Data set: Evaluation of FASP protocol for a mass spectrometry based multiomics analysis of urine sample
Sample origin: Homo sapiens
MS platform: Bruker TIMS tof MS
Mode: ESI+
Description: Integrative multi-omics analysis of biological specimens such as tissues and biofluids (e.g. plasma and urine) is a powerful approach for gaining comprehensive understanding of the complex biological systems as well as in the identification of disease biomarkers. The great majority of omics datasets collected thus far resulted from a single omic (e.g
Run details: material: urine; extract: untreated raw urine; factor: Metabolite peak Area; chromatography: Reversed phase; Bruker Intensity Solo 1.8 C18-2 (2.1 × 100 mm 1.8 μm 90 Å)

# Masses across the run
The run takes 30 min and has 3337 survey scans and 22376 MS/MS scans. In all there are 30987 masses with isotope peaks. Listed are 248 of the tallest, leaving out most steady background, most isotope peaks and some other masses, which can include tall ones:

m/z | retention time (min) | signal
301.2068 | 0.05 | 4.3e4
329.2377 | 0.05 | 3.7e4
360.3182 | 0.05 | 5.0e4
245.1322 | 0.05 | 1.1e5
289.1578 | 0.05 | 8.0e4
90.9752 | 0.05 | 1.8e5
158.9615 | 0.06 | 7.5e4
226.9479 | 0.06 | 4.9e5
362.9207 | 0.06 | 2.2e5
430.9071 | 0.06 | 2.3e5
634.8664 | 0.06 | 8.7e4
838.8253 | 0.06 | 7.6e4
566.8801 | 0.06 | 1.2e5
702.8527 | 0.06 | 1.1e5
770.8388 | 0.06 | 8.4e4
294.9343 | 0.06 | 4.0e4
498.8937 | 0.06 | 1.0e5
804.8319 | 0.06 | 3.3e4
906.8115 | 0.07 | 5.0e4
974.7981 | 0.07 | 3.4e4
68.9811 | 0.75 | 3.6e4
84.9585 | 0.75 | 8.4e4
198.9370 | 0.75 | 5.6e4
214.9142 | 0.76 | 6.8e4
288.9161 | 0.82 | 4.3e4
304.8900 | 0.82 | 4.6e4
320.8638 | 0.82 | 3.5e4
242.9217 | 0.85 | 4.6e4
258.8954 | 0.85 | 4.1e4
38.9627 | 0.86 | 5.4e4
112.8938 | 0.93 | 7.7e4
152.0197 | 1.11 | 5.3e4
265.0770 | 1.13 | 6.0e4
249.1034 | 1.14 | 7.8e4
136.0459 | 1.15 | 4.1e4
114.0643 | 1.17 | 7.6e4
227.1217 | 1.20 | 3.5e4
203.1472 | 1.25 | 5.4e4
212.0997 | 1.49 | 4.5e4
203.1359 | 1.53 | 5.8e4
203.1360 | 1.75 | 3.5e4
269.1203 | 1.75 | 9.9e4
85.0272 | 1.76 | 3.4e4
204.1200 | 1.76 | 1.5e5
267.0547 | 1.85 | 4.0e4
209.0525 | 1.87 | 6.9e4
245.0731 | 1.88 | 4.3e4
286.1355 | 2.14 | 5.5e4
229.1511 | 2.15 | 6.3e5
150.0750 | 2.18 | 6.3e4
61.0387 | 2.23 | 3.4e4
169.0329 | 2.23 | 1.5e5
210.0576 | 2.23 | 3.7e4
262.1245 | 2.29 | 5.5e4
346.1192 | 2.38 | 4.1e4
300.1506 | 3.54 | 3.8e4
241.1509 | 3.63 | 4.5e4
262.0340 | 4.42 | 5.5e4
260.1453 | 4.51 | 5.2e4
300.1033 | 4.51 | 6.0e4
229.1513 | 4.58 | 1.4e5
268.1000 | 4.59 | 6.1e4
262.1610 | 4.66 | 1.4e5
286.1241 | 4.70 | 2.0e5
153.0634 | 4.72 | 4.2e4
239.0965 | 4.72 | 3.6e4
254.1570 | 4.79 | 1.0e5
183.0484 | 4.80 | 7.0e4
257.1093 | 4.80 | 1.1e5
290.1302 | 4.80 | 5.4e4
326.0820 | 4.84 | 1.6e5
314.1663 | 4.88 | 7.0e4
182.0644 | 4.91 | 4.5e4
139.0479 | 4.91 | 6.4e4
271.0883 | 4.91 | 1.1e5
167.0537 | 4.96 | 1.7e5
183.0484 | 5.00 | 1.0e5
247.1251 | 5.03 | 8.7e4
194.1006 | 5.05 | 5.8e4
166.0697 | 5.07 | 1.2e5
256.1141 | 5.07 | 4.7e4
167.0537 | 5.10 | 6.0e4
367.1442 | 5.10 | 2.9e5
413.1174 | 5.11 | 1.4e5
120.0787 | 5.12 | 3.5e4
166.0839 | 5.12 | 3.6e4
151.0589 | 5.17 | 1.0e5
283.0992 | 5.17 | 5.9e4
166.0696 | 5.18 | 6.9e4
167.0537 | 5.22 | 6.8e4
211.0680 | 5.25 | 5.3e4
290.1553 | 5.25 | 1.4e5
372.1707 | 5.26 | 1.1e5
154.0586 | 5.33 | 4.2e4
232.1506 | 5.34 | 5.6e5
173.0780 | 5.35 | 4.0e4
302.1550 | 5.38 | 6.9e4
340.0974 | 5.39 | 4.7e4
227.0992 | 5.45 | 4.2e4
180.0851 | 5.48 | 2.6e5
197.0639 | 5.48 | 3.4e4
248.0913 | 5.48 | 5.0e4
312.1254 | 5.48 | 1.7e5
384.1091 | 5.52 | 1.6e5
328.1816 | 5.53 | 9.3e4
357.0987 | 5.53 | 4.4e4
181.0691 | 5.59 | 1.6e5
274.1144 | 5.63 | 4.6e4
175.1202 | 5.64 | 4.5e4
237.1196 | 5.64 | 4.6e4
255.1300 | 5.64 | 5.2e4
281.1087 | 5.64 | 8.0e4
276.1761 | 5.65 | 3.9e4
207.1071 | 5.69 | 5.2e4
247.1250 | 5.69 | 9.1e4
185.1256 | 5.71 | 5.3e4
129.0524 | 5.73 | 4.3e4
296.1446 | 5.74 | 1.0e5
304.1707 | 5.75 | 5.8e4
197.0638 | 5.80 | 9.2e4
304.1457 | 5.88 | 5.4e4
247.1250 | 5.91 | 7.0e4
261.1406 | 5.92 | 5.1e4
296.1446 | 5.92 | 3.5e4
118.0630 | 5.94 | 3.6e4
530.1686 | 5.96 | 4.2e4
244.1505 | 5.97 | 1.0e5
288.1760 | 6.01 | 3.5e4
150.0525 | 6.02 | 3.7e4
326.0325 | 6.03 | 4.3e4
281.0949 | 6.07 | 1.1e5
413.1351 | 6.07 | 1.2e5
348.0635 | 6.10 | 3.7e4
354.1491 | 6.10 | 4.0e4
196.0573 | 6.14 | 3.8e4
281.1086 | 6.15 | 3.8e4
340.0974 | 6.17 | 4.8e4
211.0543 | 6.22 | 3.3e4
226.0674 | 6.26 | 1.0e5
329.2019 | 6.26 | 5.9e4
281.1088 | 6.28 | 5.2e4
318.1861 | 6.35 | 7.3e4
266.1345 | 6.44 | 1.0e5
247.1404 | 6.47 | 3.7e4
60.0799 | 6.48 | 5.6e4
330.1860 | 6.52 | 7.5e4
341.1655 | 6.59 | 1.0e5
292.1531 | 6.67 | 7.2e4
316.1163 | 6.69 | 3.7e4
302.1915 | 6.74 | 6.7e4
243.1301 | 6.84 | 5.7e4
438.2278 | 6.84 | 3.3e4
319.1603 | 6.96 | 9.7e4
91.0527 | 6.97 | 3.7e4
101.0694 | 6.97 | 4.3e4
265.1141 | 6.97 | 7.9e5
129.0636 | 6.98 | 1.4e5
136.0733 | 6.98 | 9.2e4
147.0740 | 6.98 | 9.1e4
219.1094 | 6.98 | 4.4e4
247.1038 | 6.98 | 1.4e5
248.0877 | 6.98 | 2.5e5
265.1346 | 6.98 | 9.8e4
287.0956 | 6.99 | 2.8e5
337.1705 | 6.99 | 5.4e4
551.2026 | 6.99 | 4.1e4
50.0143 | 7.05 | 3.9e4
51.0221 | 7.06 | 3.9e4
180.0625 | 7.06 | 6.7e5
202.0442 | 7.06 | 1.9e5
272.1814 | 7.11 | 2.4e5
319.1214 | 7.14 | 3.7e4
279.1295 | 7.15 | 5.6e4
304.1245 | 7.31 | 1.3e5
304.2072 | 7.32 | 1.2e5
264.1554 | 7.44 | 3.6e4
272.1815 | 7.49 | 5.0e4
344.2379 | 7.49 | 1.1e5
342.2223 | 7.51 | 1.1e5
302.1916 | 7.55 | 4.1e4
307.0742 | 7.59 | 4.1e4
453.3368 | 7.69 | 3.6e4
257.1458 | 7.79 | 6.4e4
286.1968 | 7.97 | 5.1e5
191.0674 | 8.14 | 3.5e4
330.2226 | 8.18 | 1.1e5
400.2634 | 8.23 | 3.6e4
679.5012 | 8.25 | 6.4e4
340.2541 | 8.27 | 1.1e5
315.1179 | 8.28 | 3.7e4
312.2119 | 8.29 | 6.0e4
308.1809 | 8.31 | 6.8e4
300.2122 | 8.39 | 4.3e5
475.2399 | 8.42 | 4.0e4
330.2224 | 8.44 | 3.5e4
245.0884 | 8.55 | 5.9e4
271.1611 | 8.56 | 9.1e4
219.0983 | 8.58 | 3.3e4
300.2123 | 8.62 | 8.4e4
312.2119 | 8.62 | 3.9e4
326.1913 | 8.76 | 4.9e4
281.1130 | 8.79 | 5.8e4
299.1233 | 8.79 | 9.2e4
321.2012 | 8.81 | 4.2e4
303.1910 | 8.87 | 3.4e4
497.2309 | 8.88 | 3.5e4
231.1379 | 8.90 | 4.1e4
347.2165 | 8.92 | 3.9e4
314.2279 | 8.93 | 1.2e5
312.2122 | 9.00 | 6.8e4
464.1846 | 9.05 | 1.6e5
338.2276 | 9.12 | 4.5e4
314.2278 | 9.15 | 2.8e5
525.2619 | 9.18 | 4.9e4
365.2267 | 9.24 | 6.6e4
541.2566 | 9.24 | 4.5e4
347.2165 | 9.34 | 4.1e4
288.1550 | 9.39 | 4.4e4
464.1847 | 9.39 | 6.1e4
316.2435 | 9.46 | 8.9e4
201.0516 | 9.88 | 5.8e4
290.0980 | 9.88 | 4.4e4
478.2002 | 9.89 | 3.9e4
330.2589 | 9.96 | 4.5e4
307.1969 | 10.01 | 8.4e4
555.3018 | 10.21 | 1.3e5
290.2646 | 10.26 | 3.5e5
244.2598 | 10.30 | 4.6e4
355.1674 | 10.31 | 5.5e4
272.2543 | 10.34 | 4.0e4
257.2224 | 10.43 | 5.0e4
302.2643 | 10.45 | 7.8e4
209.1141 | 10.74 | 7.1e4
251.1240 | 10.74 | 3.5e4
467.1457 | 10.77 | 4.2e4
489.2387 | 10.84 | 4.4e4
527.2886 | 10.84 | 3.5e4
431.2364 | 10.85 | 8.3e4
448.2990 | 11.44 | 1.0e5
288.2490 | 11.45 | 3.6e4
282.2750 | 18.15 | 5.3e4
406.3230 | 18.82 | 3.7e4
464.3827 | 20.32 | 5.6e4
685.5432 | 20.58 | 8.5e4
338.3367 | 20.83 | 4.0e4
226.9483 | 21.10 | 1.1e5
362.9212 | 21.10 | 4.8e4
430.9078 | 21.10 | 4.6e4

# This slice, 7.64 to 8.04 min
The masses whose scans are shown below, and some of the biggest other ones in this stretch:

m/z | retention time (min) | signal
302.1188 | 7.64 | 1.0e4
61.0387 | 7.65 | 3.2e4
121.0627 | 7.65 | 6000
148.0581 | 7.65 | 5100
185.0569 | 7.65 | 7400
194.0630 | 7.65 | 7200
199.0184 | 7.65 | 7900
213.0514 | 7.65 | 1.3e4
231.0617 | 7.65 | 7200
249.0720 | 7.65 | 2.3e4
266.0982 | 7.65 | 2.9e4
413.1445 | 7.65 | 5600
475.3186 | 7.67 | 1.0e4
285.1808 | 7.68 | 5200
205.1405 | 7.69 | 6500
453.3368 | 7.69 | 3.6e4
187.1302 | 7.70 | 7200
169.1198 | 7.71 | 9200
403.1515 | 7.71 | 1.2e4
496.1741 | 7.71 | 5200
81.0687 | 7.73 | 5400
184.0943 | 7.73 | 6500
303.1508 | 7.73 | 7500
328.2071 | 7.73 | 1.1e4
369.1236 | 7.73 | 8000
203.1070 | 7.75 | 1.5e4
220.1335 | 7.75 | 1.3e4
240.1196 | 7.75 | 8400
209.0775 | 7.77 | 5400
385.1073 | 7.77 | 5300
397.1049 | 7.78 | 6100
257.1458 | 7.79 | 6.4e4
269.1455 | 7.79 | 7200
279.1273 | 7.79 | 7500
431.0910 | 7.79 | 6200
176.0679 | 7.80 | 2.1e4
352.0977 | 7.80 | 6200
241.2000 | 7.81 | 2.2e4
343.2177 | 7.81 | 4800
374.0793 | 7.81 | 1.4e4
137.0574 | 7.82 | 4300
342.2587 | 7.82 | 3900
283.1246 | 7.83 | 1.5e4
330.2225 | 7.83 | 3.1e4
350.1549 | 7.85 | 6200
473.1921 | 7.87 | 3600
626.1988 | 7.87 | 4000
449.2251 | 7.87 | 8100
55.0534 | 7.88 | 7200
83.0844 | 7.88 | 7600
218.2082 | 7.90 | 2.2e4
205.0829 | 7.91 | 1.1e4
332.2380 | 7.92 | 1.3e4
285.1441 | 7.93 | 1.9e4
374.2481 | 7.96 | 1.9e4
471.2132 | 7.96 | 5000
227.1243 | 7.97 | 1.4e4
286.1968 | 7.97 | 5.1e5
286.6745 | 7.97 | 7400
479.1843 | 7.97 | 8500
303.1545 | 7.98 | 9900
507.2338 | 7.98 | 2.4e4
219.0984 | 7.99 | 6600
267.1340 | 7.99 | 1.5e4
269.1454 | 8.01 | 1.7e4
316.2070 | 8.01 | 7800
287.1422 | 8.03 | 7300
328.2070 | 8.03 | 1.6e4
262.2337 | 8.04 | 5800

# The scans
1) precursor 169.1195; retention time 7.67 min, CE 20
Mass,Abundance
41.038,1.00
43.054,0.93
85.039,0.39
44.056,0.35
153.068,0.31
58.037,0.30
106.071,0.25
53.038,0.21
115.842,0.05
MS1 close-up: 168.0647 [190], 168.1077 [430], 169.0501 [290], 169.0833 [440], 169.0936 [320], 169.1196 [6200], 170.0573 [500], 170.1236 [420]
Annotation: Composition C10H17O2+; not identified further. A better scan would help confirm this.
Peaks:
41.038 C3H5+
43.054 C3H7+
53.038 C4H5+

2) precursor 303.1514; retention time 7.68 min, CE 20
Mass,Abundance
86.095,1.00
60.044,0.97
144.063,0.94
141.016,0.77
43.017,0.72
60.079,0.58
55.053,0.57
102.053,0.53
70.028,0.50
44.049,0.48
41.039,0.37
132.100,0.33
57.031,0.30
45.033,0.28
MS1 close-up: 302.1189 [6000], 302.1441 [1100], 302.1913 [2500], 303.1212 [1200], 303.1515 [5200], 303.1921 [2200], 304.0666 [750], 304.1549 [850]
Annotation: Best ion formula, uncertain: C13H23N2O6+. A better scan would help confirm this.
Peaks:
41.039 C3H5+
43.017 C2H3O+
44.049 C2H6N+
45.033 C2H5O+
55.053 C4H7+
60.044 C2H6NO+
60.079 C3H10N+
70.028 C3H4NO+
86.095 C5H12N+
102.053 C4H8NO2+
132.100 C6H14NO2+
141.016 C6H5O4+
Chance of each structure for C13H22N2O6 [M+H]+:
CC(=O)NC(CCC(=O)NC(CC(C)C)C(=O)O)C(=O)O (in silico): 6%
CC(=O)NC(CCC(=O)O)C(=O)NC(CC(C)C)C(=O)O (in silico): 4%
not listed: 90%

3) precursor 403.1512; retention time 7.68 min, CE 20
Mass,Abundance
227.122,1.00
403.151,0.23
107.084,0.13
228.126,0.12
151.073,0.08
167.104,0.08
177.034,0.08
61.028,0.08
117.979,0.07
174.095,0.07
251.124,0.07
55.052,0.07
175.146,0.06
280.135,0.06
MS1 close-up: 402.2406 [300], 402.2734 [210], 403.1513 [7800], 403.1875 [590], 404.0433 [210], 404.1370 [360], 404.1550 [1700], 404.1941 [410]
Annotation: Best ion formula, uncertain: C16H28NaO10+. A better scan would help confirm this.
Peaks:
61.028 C2H5O2+
227.122 C10H20NaO4+
403.151 C16H28NaO10+ precursor

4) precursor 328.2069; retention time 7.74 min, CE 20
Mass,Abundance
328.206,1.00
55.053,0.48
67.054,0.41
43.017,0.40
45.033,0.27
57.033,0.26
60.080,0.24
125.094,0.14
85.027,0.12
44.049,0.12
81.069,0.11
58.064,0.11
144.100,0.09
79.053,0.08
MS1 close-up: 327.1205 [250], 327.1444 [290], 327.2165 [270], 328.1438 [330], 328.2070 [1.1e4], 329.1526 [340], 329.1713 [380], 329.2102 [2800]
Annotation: Composition C17H30NO5+; not identified further.
Peaks:
43.017 C2H3O+
44.049 C2H6N+
45.033 C2H5O+
55.053 C4H7+
57.033 C3H5O+
58.064 C3H8N+
60.080 C3H10N+
67.054 C5H7+
79.053 C6H7+
81.069 C6H9+
85.027 C4H5O2+
144.100 C7H14NO2+
328.206 C17H30NO5+ precursor

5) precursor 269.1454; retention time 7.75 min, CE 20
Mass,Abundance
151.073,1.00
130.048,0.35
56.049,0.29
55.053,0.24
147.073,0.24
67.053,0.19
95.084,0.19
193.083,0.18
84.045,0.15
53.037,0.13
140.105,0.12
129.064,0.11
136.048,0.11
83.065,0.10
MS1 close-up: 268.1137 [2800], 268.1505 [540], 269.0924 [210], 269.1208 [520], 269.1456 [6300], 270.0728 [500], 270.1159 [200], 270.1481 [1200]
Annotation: Best ion formula, uncertain: C13H21N2O4+. A better scan would help confirm this.
Peaks:
53.037 C4H5+
55.053 C4H7+
56.049 C3H6N+
67.053 C5H7+
84.045 C4H6NO+
95.084 C7H11+
129.064 C5H9N2O2+
130.048 C5H8NO3+
140.105 C8H14NO+
151.073 C9H11O2+
193.083 C11H13O3+

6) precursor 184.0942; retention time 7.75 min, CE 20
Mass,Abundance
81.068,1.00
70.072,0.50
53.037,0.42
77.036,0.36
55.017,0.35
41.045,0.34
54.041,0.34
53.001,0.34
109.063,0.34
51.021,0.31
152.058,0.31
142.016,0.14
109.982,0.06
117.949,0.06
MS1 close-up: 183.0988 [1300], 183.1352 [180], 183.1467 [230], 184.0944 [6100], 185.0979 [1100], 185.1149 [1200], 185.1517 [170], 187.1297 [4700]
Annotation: Best ion formula, uncertain: C9H14NO3+. A better scan would help confirm this.
Peaks:
51.021 C4H3+
53.001 C3HO+
53.037 C4H5+
55.017 C3H3O+
77.036 C6H5+
81.068 C6H9+
109.063 C7H9O+

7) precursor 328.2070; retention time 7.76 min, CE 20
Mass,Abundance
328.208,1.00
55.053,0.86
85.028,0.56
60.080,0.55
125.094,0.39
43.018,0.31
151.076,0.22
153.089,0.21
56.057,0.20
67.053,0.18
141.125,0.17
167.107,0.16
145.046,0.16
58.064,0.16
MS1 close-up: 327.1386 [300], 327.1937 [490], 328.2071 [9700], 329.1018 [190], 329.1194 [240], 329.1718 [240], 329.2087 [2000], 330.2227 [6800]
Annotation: Composition C17H30NO5+; not identified further. A better scan would help confirm this.
Peaks:
43.018 C2H3O+
55.053 C4H7+
58.064 C3H8N+
60.080 C3H10N+
67.053 C5H7+
85.028 C4H5O2+
125.094 C8H13O+
141.125 C9H17O+
151.076 C9H11O2+
153.089 C9H13O2+
167.107 C10H15O2+
328.208 C17H30NO5+ precursor

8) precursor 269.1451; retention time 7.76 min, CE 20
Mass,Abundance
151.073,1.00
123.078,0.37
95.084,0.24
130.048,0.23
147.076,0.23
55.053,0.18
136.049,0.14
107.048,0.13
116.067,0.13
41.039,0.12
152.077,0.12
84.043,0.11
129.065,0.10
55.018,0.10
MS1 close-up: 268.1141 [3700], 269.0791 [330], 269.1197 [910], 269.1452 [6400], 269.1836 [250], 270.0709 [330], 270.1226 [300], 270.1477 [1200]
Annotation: Best ion formula, uncertain: C13H21N2O4+. A better scan would help confirm this.
Peaks:
41.039 C3H5+
55.018 C3H3O+
55.053 C4H7+
84.043 C4H6NO+
95.084 C7H11+
107.048 C7H7O+
123.078 C8H11O+
129.065 C5H9N2O2+
130.048 C5H8NO3+
147.076 C5H11N2O3+
151.073 C9H11O2+

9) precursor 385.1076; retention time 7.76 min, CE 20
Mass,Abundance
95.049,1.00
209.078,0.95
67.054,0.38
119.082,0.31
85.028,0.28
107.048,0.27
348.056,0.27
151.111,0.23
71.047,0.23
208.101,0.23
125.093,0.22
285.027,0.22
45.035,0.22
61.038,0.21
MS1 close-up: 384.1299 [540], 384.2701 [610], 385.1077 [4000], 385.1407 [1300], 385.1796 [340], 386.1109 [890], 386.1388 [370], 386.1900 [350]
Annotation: Neutral losses: C6H8O6 to 209.078. Small ions: 45.035 C2H5O+.

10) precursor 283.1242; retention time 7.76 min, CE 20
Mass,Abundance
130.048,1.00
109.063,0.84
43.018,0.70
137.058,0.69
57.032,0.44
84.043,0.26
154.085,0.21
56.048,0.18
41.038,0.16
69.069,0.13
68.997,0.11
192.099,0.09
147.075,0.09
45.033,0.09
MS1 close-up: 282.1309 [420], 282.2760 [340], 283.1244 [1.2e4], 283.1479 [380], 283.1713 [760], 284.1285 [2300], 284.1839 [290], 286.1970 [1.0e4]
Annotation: Ranked ion formulas (unconfirmed): C13H19N2O5+ 0.26. Neutral losses: C5H7NO3 to 154.085. Small ions: 69.069 C5H9+, 57.032 C3H5O+, 56.048 C3H6N+, 45.033 C2H5O+, 43.018 C2H3O+, 41.038 C3H5+.

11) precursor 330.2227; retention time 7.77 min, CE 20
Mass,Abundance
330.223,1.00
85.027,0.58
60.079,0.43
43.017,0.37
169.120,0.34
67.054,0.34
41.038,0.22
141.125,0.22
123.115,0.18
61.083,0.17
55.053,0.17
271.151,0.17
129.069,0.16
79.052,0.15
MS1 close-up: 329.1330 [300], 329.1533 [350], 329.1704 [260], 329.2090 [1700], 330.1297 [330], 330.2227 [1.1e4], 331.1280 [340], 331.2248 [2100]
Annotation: A weak lead: CAR 10:1;O, C17H31NO5, [M+H]+. A better scan would help confirm this.
Peaks:
41.038 C3H5+
43.017 C2H3O+
55.053 C4H7+
60.079 C3H10N+
67.054 C5H7+
79.052 C6H7+
85.027 C4H5O2+
123.115 C9H15+
129.069 C10H9+
169.120 C10H17O2+
271.151 C14H23O5+
330.223 C17H32NO5+ precursor

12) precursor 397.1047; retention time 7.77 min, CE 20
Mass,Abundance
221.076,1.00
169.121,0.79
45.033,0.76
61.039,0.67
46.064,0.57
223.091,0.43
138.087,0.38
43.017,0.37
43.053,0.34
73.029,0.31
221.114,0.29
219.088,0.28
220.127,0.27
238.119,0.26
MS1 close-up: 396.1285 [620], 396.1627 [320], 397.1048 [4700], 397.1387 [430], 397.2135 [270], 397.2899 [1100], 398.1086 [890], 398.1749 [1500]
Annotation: Ranked ion formulas (unconfirmed): C17H21N2O7S+ 0.15. Neutral losses: C6H8O6 to 221.076. Small ions: 73.029 C3H5O2+, 46.064 C2H8N+, 45.033 C2H5O+, 43.053 C3H7+, 43.017 C2H3O+.

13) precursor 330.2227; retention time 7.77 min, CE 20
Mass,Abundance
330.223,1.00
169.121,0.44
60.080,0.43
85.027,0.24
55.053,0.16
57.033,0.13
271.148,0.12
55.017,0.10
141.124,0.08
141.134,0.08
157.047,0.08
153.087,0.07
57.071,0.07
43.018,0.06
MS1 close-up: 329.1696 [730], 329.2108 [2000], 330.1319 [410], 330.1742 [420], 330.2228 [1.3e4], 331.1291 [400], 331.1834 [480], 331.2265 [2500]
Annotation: A weak lead: CAR 10:1;O, C17H31NO5, [M+H]+.
Peaks:
43.018 C2H3O+
55.017 C3H3O+
55.053 C4H7+
57.033 C3H5O+
57.071 C4H9+
60.080 C3H10N+
85.027 C4H5O2+
157.047 C7H9O4+
169.121 C10H17O2+
330.223 C17H32NO5+ precursor

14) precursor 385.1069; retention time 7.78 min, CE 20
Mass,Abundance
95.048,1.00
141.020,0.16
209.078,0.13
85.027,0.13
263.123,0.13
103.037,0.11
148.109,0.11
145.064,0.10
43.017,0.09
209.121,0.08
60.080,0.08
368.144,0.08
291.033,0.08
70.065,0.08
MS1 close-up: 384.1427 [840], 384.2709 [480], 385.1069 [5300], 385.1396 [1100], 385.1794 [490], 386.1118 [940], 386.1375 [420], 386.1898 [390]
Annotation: Neutral losses: C6H8O6 to 209.078. Small ions: 103.037 C4H7O3+, 70.065 C4H8N+, 60.080 C3H10N+, 43.017 C2H3O+.

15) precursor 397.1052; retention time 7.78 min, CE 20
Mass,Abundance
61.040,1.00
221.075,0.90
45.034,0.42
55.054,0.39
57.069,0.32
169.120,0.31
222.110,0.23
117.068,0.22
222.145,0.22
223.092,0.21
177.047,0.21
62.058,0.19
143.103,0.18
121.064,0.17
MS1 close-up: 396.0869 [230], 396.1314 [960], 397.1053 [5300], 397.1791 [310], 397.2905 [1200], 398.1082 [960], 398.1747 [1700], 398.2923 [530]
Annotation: Neutral losses: C6H8O6 to 221.075. Small ions: 62.058 C2H8NO+, 57.069 C4H9+, 55.054 C4H7+, 45.034 C2H5O+.

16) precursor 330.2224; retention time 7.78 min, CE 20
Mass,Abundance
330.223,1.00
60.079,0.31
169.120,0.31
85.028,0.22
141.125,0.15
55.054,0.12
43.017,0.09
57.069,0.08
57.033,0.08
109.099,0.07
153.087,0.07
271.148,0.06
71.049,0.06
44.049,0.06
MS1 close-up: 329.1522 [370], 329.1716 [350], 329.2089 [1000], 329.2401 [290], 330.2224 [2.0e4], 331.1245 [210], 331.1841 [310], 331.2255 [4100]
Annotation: A weak lead: CAR 10:1;O, C17H31NO5, [M+H]+.
Peaks:
43.017 C2H3O+
44.049 C2H6N+
55.054 C4H7+
57.033 C3H5O+
57.069 C4H9+
60.079 C3H10N+
71.049 C4H7O+
85.028 C4H5O2+
109.099 C8H13+
141.125 C9H17O+
169.120 C10H17O2+
330.223 C17H32NO5+ precursor

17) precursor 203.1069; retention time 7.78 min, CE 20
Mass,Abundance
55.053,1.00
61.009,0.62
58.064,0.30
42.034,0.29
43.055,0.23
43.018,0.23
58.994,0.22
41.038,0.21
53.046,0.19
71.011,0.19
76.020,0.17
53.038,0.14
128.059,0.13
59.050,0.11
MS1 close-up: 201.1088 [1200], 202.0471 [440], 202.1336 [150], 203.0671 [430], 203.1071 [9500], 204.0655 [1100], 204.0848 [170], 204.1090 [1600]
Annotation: Small ions: 71.011 C3H3O2+, 59.050 C3H7O+, 58.064 C3H8N+, 55.053 C4H7+, 43.055 C3H7+, 43.018 C2H3O+, 42.034 C2H4N+, 41.038 C3H5+.

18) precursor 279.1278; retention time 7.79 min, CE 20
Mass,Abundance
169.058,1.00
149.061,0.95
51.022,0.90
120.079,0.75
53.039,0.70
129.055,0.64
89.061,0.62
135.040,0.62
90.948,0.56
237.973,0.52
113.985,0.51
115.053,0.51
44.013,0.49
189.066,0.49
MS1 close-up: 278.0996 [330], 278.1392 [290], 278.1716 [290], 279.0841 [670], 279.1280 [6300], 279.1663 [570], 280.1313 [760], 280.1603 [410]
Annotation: Best ion formula, uncertain: C12H20N2NaO4+. Another ion of the same compound would help confirm this.
Peaks:
44.013 CH2NO+
53.039 C4H5+
129.055 C6H9O3+
149.061 C9H9O2+
169.058 C5H10N2NaO3+

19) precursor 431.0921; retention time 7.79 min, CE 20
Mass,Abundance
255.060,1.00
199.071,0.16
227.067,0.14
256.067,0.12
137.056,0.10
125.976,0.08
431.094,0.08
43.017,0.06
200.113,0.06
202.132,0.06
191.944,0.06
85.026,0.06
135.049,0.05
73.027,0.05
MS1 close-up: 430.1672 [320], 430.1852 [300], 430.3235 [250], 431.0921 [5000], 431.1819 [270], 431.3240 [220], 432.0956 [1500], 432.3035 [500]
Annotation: Neutral losses: C6H8O6 to 255.060. Small ions: 73.027 C3H5O2+, 43.017 C2H3O+.

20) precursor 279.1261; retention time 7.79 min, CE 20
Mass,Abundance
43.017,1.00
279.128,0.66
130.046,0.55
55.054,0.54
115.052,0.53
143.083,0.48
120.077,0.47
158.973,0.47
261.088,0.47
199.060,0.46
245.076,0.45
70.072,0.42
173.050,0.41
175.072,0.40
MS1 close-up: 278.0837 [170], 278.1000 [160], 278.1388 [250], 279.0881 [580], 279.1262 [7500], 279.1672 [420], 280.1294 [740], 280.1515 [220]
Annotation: Small ions: 55.054 C4H7+, 43.017 C2H3O+.

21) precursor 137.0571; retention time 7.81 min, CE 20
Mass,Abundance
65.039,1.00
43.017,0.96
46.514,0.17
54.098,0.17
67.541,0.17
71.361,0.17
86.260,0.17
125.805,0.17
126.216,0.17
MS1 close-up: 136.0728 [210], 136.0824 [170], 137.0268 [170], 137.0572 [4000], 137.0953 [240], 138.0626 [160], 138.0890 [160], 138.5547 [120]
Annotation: Best ion formula, uncertain: C8H9O2+. A better scan would help confirm this.
Peaks:
43.017 C2H3O+
65.039 C5H5+

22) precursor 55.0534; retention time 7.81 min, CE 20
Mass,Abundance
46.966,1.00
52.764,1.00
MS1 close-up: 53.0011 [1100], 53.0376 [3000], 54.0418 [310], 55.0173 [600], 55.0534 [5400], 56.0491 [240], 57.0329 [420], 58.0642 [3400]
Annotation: Best ion formula, uncertain: C4H7+. May be an in-source fragment. Much of the strong signal is not assigned to this ion.

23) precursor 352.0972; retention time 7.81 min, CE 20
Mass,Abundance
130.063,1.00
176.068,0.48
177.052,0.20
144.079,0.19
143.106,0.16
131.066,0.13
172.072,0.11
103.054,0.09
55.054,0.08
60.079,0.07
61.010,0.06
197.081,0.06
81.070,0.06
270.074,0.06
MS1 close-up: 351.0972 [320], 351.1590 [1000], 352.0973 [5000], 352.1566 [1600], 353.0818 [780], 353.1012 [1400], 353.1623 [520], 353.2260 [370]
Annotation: Best ion formula, uncertain: C16H18NO8+. Another ion of the same compound would help confirm this.
Peaks:
55.054 C4H7+
60.079 C3H10N+
81.070 C6H9+
103.054 C8H7+
130.063 C9H8N+
144.079 C10H10N+
176.068 C10H10NO2+
177.052 C10H9O3+
197.081 C10H13O4+
270.074 C15H12NO4+

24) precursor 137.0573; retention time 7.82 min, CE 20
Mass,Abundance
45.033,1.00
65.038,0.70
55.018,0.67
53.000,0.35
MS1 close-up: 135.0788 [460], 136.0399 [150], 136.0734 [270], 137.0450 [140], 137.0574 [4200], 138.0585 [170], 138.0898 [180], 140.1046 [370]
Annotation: Best ion formula, uncertain: C8H9O2+. A better scan would help confirm this.
Peaks:
45.033 C2H5O+
53.000 C3HO+
55.018 C3H3O+
65.038 C5H5+

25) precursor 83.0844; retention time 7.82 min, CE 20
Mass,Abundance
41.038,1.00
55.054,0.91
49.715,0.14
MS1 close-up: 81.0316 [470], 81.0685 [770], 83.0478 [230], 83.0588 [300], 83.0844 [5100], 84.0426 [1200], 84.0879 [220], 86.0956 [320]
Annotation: Composition C6H11+; not identified further. A better scan would help confirm this.
Peaks:
41.038 C3H5+
55.054 C4H7+

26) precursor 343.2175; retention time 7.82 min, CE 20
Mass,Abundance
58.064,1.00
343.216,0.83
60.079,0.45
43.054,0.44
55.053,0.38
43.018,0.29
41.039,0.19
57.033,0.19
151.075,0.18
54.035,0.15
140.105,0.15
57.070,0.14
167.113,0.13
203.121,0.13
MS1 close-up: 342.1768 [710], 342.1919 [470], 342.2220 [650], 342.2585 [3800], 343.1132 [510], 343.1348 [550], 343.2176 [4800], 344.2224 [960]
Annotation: Small ions: 60.079 C3H10N+, 58.064 C3H8N+, 57.070 C4H9+, 57.033 C3H5O+, 55.053 C4H7+, 54.035 C3H4N+, 43.054 C3H7+, 43.018 C2H3O+, 41.039 C3H5+.

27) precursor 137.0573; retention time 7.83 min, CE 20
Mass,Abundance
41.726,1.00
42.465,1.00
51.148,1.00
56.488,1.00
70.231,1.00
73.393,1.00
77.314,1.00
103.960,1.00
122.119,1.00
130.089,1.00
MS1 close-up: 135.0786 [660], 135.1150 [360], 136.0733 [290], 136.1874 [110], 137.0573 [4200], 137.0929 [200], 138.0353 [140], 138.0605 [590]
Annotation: Best ion formula, uncertain: C8H9O2+. A better scan would help confirm this. Much of the strong signal is not assigned to this ion.

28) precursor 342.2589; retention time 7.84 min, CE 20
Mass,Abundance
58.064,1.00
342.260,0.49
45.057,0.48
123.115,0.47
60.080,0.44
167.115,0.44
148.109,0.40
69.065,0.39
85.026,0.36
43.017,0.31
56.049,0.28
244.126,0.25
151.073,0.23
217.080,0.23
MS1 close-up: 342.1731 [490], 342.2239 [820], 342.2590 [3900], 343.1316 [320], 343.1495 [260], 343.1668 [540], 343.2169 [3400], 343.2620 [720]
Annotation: Ranked ion formulas (unconfirmed): C19H36NO4+ 0.18. Small ions: 60.080 C3H10N+, 58.064 C3H8N+, 56.049 C3H6N+, 43.017 C2H3O+.

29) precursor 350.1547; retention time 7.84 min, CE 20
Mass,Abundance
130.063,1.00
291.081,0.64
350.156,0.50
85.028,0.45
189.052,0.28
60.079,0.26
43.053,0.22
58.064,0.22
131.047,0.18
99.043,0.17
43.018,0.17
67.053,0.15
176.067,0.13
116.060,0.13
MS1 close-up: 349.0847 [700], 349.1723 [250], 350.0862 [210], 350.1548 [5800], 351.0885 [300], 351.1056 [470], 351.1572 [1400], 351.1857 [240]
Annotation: Best ion formula, uncertain: C18H24NO6+. A better scan would help confirm this.
Peaks:
43.018 C2H3O+
43.053 C3H7+
58.064 C3H8N+
60.079 C3H10N+
67.053 C5H7+
85.028 C4H5O2+
99.043 C5H7O2+
130.063 C9H8N+
131.047 C9H7O+
189.052 C11H9O3+
350.156 C18H24NO6+ precursor

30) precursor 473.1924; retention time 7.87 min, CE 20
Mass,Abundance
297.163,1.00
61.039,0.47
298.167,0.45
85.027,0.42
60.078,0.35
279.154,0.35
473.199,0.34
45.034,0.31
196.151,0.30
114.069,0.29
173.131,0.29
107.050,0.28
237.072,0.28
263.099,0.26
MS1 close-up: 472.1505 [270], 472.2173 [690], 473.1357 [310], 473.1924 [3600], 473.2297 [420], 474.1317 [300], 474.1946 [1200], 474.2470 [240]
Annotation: Neutral losses: C6H8O6 to 297.163. Small ions: 45.034 C2H5O+.

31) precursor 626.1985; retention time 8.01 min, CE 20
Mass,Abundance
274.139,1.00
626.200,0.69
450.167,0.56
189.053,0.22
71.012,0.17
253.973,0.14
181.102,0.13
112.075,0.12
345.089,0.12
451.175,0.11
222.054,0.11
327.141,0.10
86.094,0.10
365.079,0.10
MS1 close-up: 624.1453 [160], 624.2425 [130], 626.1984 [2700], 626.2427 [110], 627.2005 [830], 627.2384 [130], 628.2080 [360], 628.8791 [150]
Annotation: Best ion formula, uncertain: C28H36NO15+. A better scan would help confirm this.
Peaks:
71.012 C3H3O2+
86.094 C5H12N+
112.075 C6H10NO+
181.102 C14H13+
189.053 C11H9O3+
222.054 C14H8NO2+
327.141 C16H23O7+
626.200 C28H36NO15+ precursor

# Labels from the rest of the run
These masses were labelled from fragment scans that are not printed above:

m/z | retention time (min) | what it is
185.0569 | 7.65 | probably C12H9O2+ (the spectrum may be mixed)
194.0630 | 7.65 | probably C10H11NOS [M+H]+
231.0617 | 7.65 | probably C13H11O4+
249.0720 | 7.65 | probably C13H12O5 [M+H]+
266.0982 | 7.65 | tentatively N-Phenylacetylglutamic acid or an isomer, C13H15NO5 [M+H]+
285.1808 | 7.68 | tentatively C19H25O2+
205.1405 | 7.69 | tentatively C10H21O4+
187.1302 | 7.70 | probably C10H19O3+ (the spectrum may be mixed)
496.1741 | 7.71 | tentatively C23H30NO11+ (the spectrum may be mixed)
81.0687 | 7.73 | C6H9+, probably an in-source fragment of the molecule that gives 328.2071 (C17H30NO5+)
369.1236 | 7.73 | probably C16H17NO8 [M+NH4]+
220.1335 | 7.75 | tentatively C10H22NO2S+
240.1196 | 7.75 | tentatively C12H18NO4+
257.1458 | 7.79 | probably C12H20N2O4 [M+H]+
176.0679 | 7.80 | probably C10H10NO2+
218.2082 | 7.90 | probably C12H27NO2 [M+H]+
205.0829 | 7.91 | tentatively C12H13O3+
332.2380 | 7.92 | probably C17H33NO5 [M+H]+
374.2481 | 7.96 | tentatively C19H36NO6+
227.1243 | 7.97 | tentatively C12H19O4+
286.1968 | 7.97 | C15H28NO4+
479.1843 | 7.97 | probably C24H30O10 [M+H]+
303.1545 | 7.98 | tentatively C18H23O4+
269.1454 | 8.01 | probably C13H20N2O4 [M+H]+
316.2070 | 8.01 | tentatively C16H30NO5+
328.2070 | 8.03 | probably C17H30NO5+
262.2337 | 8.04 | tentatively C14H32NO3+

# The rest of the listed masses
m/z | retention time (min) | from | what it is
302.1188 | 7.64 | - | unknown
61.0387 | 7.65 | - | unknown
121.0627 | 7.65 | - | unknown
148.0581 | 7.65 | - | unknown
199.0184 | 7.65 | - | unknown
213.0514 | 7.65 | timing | probably [M+H-2H2O]+ of the molecule that gives 249.0720 (C13H12O5)
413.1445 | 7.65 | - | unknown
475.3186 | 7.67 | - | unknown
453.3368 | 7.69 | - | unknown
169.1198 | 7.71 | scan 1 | probably C10H17O2+
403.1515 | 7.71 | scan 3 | tentatively C16H28NaO10+
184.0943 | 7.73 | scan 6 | tentatively C9H14NO3+
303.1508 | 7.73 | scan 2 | tentatively C13H23N2O6+
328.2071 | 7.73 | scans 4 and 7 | C17H30NO5+
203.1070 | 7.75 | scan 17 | unknown
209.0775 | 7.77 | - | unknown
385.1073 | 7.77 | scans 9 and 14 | unknown
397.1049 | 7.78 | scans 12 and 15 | unknown
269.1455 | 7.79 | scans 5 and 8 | tentatively C13H21N2O4+
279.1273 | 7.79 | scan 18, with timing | probably [M+Na]+ of the molecule that gives 257.1458 (C12H20N2O4)
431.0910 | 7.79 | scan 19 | unknown
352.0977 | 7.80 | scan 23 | tentatively C16H18NO8+
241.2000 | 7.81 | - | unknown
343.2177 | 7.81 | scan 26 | unknown
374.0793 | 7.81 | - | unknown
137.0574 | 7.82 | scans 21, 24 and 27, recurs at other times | tentatively C8H9O2+ (perhaps background, or a peak's tail)
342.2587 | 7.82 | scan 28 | unknown
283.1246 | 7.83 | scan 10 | unknown
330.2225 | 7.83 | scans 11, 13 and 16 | tentatively CAR 10:1;O, C17H31NO5 [M+H]+
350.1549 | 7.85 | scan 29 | tentatively C18H24NO6+
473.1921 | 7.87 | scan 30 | unknown
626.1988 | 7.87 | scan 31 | tentatively C28H36NO15+
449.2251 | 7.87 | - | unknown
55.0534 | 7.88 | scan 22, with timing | C4H7+, probably an in-source fragment of the molecule that gives 83.0844 (C6H11+)
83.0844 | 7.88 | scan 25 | probably C6H11+
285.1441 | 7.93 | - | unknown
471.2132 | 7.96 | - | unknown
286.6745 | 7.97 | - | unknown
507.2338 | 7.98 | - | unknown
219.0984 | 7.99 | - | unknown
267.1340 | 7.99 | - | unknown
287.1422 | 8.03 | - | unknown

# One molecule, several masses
- At 7.65 min, 2 masses probably come from one molecule, C13H12O5: 249.0720 [M+H]+ and 213.0514 [M+H-2H2O]+.
- At 7.79 min, 2 masses probably come from one molecule, C12H20N2O4: 257.1458 [M+H]+ and 279.1273 [M+Na]+.